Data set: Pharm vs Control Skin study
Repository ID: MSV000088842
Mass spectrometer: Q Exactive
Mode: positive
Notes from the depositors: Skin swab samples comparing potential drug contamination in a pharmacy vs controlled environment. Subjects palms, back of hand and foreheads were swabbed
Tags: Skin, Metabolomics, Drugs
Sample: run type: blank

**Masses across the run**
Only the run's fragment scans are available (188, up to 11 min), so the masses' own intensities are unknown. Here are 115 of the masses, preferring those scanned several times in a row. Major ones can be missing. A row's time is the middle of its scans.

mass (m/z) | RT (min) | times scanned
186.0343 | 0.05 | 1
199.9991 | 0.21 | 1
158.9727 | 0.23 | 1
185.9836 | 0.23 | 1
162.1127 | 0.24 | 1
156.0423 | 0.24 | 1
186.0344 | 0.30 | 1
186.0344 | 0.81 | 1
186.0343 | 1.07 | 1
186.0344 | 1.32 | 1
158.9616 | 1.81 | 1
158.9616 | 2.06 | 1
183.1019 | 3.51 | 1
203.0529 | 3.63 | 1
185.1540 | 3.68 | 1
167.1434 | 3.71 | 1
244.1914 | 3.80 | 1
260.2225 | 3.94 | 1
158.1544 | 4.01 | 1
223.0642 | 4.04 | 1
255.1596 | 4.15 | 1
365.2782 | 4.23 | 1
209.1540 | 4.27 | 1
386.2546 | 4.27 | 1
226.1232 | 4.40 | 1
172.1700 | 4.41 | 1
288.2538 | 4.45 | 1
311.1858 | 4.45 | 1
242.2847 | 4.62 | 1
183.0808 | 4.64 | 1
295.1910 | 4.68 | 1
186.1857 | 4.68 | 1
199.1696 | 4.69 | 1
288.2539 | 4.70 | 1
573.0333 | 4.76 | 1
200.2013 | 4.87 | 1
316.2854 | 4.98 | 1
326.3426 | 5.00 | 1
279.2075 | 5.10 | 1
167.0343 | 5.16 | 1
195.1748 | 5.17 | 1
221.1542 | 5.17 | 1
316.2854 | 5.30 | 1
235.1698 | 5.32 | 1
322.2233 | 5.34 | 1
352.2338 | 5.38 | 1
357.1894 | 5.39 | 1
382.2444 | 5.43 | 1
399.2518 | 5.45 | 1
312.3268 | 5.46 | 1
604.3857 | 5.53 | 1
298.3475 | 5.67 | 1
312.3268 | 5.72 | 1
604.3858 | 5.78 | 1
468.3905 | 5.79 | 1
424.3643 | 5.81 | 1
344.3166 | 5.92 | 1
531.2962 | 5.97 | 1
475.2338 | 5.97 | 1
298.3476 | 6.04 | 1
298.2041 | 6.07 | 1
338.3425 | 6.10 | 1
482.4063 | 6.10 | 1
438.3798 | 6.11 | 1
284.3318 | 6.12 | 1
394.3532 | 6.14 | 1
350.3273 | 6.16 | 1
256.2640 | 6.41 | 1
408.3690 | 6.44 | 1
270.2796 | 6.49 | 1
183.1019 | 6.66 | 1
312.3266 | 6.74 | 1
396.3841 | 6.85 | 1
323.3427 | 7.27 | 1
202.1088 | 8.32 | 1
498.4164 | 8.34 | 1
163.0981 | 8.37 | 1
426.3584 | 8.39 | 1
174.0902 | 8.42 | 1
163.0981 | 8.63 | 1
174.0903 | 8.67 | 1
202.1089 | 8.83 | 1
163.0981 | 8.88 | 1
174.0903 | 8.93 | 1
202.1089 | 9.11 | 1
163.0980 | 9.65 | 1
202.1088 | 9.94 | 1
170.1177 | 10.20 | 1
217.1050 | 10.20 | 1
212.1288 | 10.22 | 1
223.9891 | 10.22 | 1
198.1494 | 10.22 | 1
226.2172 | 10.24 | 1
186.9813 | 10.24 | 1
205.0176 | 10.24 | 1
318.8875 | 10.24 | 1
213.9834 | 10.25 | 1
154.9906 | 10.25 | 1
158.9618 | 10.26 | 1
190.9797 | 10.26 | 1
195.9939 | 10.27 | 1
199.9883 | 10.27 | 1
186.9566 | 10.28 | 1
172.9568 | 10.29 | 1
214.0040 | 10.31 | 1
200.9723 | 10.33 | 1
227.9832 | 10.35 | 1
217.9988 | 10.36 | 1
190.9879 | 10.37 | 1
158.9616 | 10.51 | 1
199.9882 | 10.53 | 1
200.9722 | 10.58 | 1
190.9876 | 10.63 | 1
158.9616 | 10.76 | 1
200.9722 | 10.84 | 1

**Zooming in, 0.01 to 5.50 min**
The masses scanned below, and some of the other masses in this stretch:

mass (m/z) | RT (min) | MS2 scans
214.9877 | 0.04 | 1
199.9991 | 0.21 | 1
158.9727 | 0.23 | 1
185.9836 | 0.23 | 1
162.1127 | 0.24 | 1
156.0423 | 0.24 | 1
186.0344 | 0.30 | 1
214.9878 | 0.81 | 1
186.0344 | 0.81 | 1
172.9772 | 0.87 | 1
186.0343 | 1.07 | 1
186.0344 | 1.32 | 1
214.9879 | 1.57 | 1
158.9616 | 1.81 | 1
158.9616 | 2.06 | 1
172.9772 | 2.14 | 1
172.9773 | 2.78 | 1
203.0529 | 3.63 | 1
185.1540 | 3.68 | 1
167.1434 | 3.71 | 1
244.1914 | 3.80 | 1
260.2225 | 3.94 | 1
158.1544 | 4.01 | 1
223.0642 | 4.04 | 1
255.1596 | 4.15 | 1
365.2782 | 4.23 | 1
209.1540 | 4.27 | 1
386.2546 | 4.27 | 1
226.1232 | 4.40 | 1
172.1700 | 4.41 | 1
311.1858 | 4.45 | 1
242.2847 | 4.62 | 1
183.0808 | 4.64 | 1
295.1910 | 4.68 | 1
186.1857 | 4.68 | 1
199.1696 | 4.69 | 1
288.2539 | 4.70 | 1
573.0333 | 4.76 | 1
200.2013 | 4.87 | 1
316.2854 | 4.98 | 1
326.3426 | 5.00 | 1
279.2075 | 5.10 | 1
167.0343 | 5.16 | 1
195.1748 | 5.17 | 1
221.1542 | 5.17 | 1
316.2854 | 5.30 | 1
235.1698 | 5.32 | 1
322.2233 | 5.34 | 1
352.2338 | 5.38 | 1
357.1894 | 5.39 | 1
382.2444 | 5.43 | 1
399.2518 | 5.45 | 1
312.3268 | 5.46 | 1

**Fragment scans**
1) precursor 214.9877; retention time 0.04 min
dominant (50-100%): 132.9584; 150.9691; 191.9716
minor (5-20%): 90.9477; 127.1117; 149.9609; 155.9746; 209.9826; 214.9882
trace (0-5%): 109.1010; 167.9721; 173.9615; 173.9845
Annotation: Likely inorganic or metal-containing ion.

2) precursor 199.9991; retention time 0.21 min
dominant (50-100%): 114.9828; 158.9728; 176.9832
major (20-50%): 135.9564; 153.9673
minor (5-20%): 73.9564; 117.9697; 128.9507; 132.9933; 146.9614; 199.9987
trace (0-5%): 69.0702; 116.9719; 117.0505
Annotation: Likely inorganic or metal-containing ion.

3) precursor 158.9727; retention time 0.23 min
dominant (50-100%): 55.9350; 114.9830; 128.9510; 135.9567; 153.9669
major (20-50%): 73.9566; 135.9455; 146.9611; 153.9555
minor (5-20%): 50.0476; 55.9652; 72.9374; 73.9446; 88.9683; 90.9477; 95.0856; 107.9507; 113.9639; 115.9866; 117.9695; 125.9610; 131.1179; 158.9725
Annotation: Likely inorganic or metal-containing ion.

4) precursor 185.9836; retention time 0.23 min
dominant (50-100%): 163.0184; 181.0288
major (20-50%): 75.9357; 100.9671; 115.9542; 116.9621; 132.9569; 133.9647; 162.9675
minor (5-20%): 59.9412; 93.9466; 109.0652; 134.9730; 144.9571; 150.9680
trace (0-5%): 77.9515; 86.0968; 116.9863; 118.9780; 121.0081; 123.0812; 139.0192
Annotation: Likely inorganic or metal-containing ion.

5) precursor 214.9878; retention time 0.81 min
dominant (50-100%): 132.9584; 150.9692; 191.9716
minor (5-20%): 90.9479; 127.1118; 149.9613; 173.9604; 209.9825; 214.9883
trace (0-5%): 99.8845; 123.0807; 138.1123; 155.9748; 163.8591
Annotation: Likely inorganic or metal-containing ion.

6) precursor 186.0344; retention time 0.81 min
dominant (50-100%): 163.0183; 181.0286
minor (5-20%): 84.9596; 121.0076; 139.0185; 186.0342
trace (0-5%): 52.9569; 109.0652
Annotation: Likely metal adduct ion.

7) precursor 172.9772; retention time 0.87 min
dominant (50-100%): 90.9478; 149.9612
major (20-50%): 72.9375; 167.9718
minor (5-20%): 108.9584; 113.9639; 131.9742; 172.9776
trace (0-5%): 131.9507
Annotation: Likely inorganic or metal-containing ion.

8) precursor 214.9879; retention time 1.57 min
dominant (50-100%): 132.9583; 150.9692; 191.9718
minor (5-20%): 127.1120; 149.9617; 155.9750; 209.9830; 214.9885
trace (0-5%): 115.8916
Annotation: Likely inorganic or metal-containing ion.

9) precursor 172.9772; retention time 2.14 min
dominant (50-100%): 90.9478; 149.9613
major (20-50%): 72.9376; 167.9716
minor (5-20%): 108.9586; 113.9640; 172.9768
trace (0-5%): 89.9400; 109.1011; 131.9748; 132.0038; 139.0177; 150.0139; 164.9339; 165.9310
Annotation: Likely inorganic or metal-containing ion.

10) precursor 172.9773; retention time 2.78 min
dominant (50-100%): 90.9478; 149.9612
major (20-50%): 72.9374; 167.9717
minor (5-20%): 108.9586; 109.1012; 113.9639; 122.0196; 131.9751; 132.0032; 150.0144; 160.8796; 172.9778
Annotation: Likely inorganic or metal-containing ion.

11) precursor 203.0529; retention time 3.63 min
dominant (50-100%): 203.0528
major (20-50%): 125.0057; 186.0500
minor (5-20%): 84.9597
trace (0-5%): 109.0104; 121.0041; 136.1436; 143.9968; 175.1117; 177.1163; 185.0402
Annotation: Ion formula probably C12H11OS+. This spectrum alone may not be enough to confirm it.
Ranked candidates for C12H10OS [M+H]+: Diphenylsulfoxide, [O-][S+](c1ccccc1)c1ccccc1: 0.47; not listed: 0.53
Annotated peaks: m/z 109.0104 C6H5S+ (loss of C6H6O); m/z 125.0057 C6H5OS+ (loss of C6H6); m/z 186.0500 C12H10S+•; m/z 203.0528 precursor

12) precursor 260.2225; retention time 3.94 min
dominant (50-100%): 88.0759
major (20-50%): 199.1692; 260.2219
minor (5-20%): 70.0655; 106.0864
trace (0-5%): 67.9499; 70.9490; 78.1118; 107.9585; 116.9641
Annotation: C14H30NO3+; most likely C14H29NO3 as [M+H]+. No structure assigned. Class: Fatty Acyls.
Annotated peaks: m/z 70.0655 C4H8N+; m/z 88.0759 C4H10NO+; m/z 106.0864 C4H12NO2+; m/z 199.1692 C12H23O2+ (loss of C2H7NO); m/z 260.2219 precursor

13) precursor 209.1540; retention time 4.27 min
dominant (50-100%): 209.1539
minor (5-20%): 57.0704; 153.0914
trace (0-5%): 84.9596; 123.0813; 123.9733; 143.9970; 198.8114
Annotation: C13H21O2+; most likely C13H20O2 as [M+H]+. No structure assigned.
Annotated peaks: m/z 57.0704 C4H9+; m/z 123.0813 C8H11O+ (loss of C5H10O); m/z 153.0914 C9H13O2+ (loss of C4H8); m/z 209.1539 precursor

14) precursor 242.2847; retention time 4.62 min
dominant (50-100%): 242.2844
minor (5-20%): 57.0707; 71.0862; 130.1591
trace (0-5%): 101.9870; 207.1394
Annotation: Composition C16H36N+; not identified further. Class: Organonitrogen compounds.
Annotated peaks: m/z 57.0707 C4H9+; m/z 71.0862 C5H11+; m/z 130.1591 C8H20N+; m/z 242.2844 precursor

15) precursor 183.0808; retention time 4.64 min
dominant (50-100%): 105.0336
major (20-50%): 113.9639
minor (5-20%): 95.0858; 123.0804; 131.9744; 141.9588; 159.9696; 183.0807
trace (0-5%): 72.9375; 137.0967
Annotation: Benzophenone, O=C(c1ccccc1)c1ccccc1; C13H10O, [M+H]+. No standard was run. Class: Benzene and substituted derivatives.
Ranked candidates for C13H10O [M+H]+: Benzophenone, O=C(c1ccccc1)c1ccccc1: 0.92; not listed: 0.08
Annotated peaks: m/z 105.0336 C7H5O+ benzoyl; m/z 183.0807 precursor

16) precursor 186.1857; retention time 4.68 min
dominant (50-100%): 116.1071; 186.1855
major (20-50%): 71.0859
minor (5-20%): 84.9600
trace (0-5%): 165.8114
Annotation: C11H24NO+; most likely C11H23NO as [M+H]+. No structure assigned.
Ranked candidates for C11H23NO [M+H]+: CCC(C)CNC(=O)C(C)C(C)C (in silico): 0.12; N-[(2S)-2-methylbutyl]hexanamide, CCCCCC(=O)NCC(C)CC: 0.08; 3-methyl-N-(2-methylbutyl)pentanamide, CCC(C)CNC(=O)CC(C)CC: 0.08; N-pentylhexanamide, CCCCCNC(=O)CCCCC: 0.07; not listed: 0.65
Annotated peaks: m/z 71.0859 C5H11+; m/z 116.1071 C6H14NO+ (loss of C5H10); m/z 186.1855 precursor

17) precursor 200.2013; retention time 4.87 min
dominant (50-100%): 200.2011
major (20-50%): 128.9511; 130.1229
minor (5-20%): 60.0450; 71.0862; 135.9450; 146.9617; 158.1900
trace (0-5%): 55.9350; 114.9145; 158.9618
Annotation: C12H26NO+; most likely C12H25NO as [M+H]+. No structure assigned.
Annotated peaks: m/z 60.0450 C2H6NO+; m/z 71.0862 C5H11+; m/z 130.1229 C7H16NO+ (loss of C5H10); m/z 158.1900 C10H24N+ (loss of C2H2O); m/z 200.2011 precursor

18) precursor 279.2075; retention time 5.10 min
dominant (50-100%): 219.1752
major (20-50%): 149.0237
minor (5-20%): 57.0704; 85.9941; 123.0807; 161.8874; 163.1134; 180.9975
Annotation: C16H27N2O2+; most likely C16H26N2O2 as [M+H]+. No structure assigned. Class: Benzene and substituted derivatives.
Ranked candidates for C16H26N2O2 [M+H]+: CN(Cc1cc(C(C)(C)C)c(O)c(C(C)(C)C)c1)N=O (in silico): 0.18; (3,5-ditert-butyl-4-hydroxyphenyl)methylurea, CC(C)(C)c1cc(CNC(N)=O)cc(C(C)(C)C)c1O: 0.13; not listed: 0.69
Annotated peaks: m/z 57.0704 C4H9+; m/z 123.0807 C8H11O+; m/z 219.1752 C15H23O+ (loss of CH4N2O)

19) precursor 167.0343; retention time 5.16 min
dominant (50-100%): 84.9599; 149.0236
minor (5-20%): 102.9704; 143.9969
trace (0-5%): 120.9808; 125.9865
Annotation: C8H7O4+; most likely C8H6O4 as [M+H]+. No structure assigned. Much of the strong signal is not assigned to this ion.

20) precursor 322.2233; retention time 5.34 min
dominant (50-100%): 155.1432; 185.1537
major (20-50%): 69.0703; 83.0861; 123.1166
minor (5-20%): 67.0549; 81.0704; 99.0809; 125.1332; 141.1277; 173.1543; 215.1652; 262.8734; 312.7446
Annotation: C15H32NO6+; most likely C15H28O6 as [M+NH4]+. No structure assigned.
Ranked candidates for C15H28O6 [M+NH4]+: 9-(acetyloxymethoxy)nonoxymethyl acetate, CC(=O)OCOCCCCCCCCCOCOC(C)=O: 0.16; not listed: 0.84
Annotated peaks: m/z 67.0549 C5H7+; m/z 69.0703 C5H9+; m/z 81.0704 C6H9+; m/z 83.0861 C6H11+; m/z 99.0809 C6H11O+; m/z 123.1166 C9H15+; m/z 125.1332 C9H17+; m/z 141.1277 C9H17O+; m/z 155.1432 C10H19O+; m/z 173.1543 C10H21O2+; m/z 185.1537 C11H21O2+; m/z 215.1652 C12H23O3+

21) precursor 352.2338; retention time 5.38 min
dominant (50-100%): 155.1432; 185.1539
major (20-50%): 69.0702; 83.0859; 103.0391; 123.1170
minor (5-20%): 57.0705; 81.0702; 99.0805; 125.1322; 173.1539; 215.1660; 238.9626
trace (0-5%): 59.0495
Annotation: C16H34NO7+; most likely C16H30O7 as [M+NH4]+. No structure assigned. Class: Carboxylic acids and derivatives.
Annotated peaks: m/z 57.0705 C4H9+; m/z 59.0495 C3H7O+; m/z 69.0702 C5H9+; m/z 81.0702 C6H9+; m/z 83.0859 C6H11+; m/z 99.0805 C6H11O+; m/z 103.0391 C4H7O3+; m/z 123.1170 C9H15+; m/z 125.1322 C9H17+; m/z 155.1432 C10H19O+; m/z 173.1539 C10H21O2+; m/z 185.1539 C11H21O2+

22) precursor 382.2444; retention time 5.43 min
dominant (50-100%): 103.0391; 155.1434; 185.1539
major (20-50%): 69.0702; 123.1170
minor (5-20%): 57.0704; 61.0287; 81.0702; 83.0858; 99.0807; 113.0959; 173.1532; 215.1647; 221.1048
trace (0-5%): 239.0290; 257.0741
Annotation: C17H36NO8+; most likely C17H32O8 as [M+NH4]+. No structure assigned.
Annotated peaks: m/z 57.0704 C4H9+; m/z 61.0287 C2H5O2+; m/z 69.0702 C5H9+; m/z 81.0702 C6H9+; m/z 83.0858 C6H11+; m/z 99.0807 C6H11O+; m/z 103.0391 C4H7O3+; m/z 113.0959 C7H13O+; m/z 123.1170 C9H15+; m/z 155.1434 C10H19O+; m/z 173.1532 C10H21O2+; m/z 185.1539 C11H21O2+; m/z 215.1647 C12H23O3+

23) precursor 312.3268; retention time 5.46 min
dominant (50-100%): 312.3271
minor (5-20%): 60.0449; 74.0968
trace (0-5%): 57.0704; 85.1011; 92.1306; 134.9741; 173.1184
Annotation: C20H42NO+; most likely C20H41NO as [M+H]+. No structure assigned.
Annotated peaks: m/z 57.0704 C4H9+; m/z 60.0449 C2H6NO+; m/z 74.0968 C4H12N+; m/z 85.1011 C6H13+; m/z 312.3271 precursor

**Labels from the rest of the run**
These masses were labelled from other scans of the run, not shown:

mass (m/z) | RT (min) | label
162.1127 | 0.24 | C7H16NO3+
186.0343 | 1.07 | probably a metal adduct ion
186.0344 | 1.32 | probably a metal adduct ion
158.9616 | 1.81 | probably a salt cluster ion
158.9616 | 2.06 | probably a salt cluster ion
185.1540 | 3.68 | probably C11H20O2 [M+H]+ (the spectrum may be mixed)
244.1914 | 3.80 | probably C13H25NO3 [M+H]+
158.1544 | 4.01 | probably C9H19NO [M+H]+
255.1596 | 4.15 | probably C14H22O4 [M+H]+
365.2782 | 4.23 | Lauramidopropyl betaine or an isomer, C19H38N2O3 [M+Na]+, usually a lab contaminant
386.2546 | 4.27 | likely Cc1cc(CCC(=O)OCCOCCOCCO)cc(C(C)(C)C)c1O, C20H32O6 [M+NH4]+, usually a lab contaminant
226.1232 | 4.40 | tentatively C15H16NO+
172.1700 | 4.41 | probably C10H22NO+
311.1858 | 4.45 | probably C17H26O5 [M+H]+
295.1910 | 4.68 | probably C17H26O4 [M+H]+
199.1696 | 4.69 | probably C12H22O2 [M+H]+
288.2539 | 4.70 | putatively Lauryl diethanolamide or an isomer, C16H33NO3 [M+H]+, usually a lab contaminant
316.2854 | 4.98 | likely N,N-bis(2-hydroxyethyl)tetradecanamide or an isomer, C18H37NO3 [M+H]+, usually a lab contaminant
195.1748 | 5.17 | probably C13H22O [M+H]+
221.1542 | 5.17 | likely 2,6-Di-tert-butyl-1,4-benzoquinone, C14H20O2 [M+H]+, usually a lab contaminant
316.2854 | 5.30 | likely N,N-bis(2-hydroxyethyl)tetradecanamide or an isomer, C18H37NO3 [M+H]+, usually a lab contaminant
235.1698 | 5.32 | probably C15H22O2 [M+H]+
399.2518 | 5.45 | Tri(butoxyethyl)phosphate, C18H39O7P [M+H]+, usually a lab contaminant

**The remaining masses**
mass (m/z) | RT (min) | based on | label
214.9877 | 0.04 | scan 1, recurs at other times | probably an inorganic or metal-containing ion (perhaps background, or a peak's tail)
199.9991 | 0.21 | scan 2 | probably an inorganic or metal-containing ion
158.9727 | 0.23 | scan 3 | probably an inorganic or metal-containing ion
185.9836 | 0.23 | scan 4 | probably an inorganic or metal-containing ion
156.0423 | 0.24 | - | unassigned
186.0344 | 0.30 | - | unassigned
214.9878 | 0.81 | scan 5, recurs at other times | probably an inorganic or metal-containing ion (perhaps background, or a peak's tail)
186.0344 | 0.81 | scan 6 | probably a metal adduct ion
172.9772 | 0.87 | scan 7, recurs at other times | probably an inorganic or metal-containing ion (perhaps background, or a peak's tail)
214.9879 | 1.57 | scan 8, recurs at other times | probably an inorganic or metal-containing ion (perhaps background, or a peak's tail)
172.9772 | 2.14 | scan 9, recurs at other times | probably an inorganic or metal-containing ion (perhaps background, or a peak's tail)
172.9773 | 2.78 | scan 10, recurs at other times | probably an inorganic or metal-containing ion (perhaps background, or a peak's tail)
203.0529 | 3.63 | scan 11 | tentatively C12H11OS+
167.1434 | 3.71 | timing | probably [M+H-H2O]+ of the molecule that gives 185.1540 (C11H20O2)
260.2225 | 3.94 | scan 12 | probably C14H29NO3 [M+H]+
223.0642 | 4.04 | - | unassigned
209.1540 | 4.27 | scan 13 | probably C13H20O2 [M+H]+
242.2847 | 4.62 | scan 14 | C16H36N+
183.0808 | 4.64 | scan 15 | Benzophenone, C13H10O [M+H]+, usually a lab contaminant
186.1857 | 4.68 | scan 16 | probably C11H23NO [M+H]+
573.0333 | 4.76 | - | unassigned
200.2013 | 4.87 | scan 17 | probably C12H25NO [M+H]+
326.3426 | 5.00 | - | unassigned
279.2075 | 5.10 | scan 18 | probably C16H26N2O2 [M+H]+
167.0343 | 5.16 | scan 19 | probably C8H6O4 [M+H]+ (the spectrum may be mixed)
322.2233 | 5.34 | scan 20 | probably C15H28O6 [M+NH4]+
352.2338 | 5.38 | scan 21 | probably C16H30O7 [M+NH4]+
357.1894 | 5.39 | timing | probably [M+Na]+ of the molecule that gives 352.2338 (C16H30O7)
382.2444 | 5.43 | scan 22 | probably C17H32O8 [M+NH4]+
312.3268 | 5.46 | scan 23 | probably C20H41NO [M+H]+

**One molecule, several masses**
- At 3.68 min, 2 masses probably come from one molecule, C11H20O2: 185.1540 [M+H]+ and 167.1434 [M+H-H2O]+.
- At 5.38 min, 2 masses probably come from one molecule, C16H30O7: 352.2338 [M+NH4]+ and 357.1894 [M+Na]+.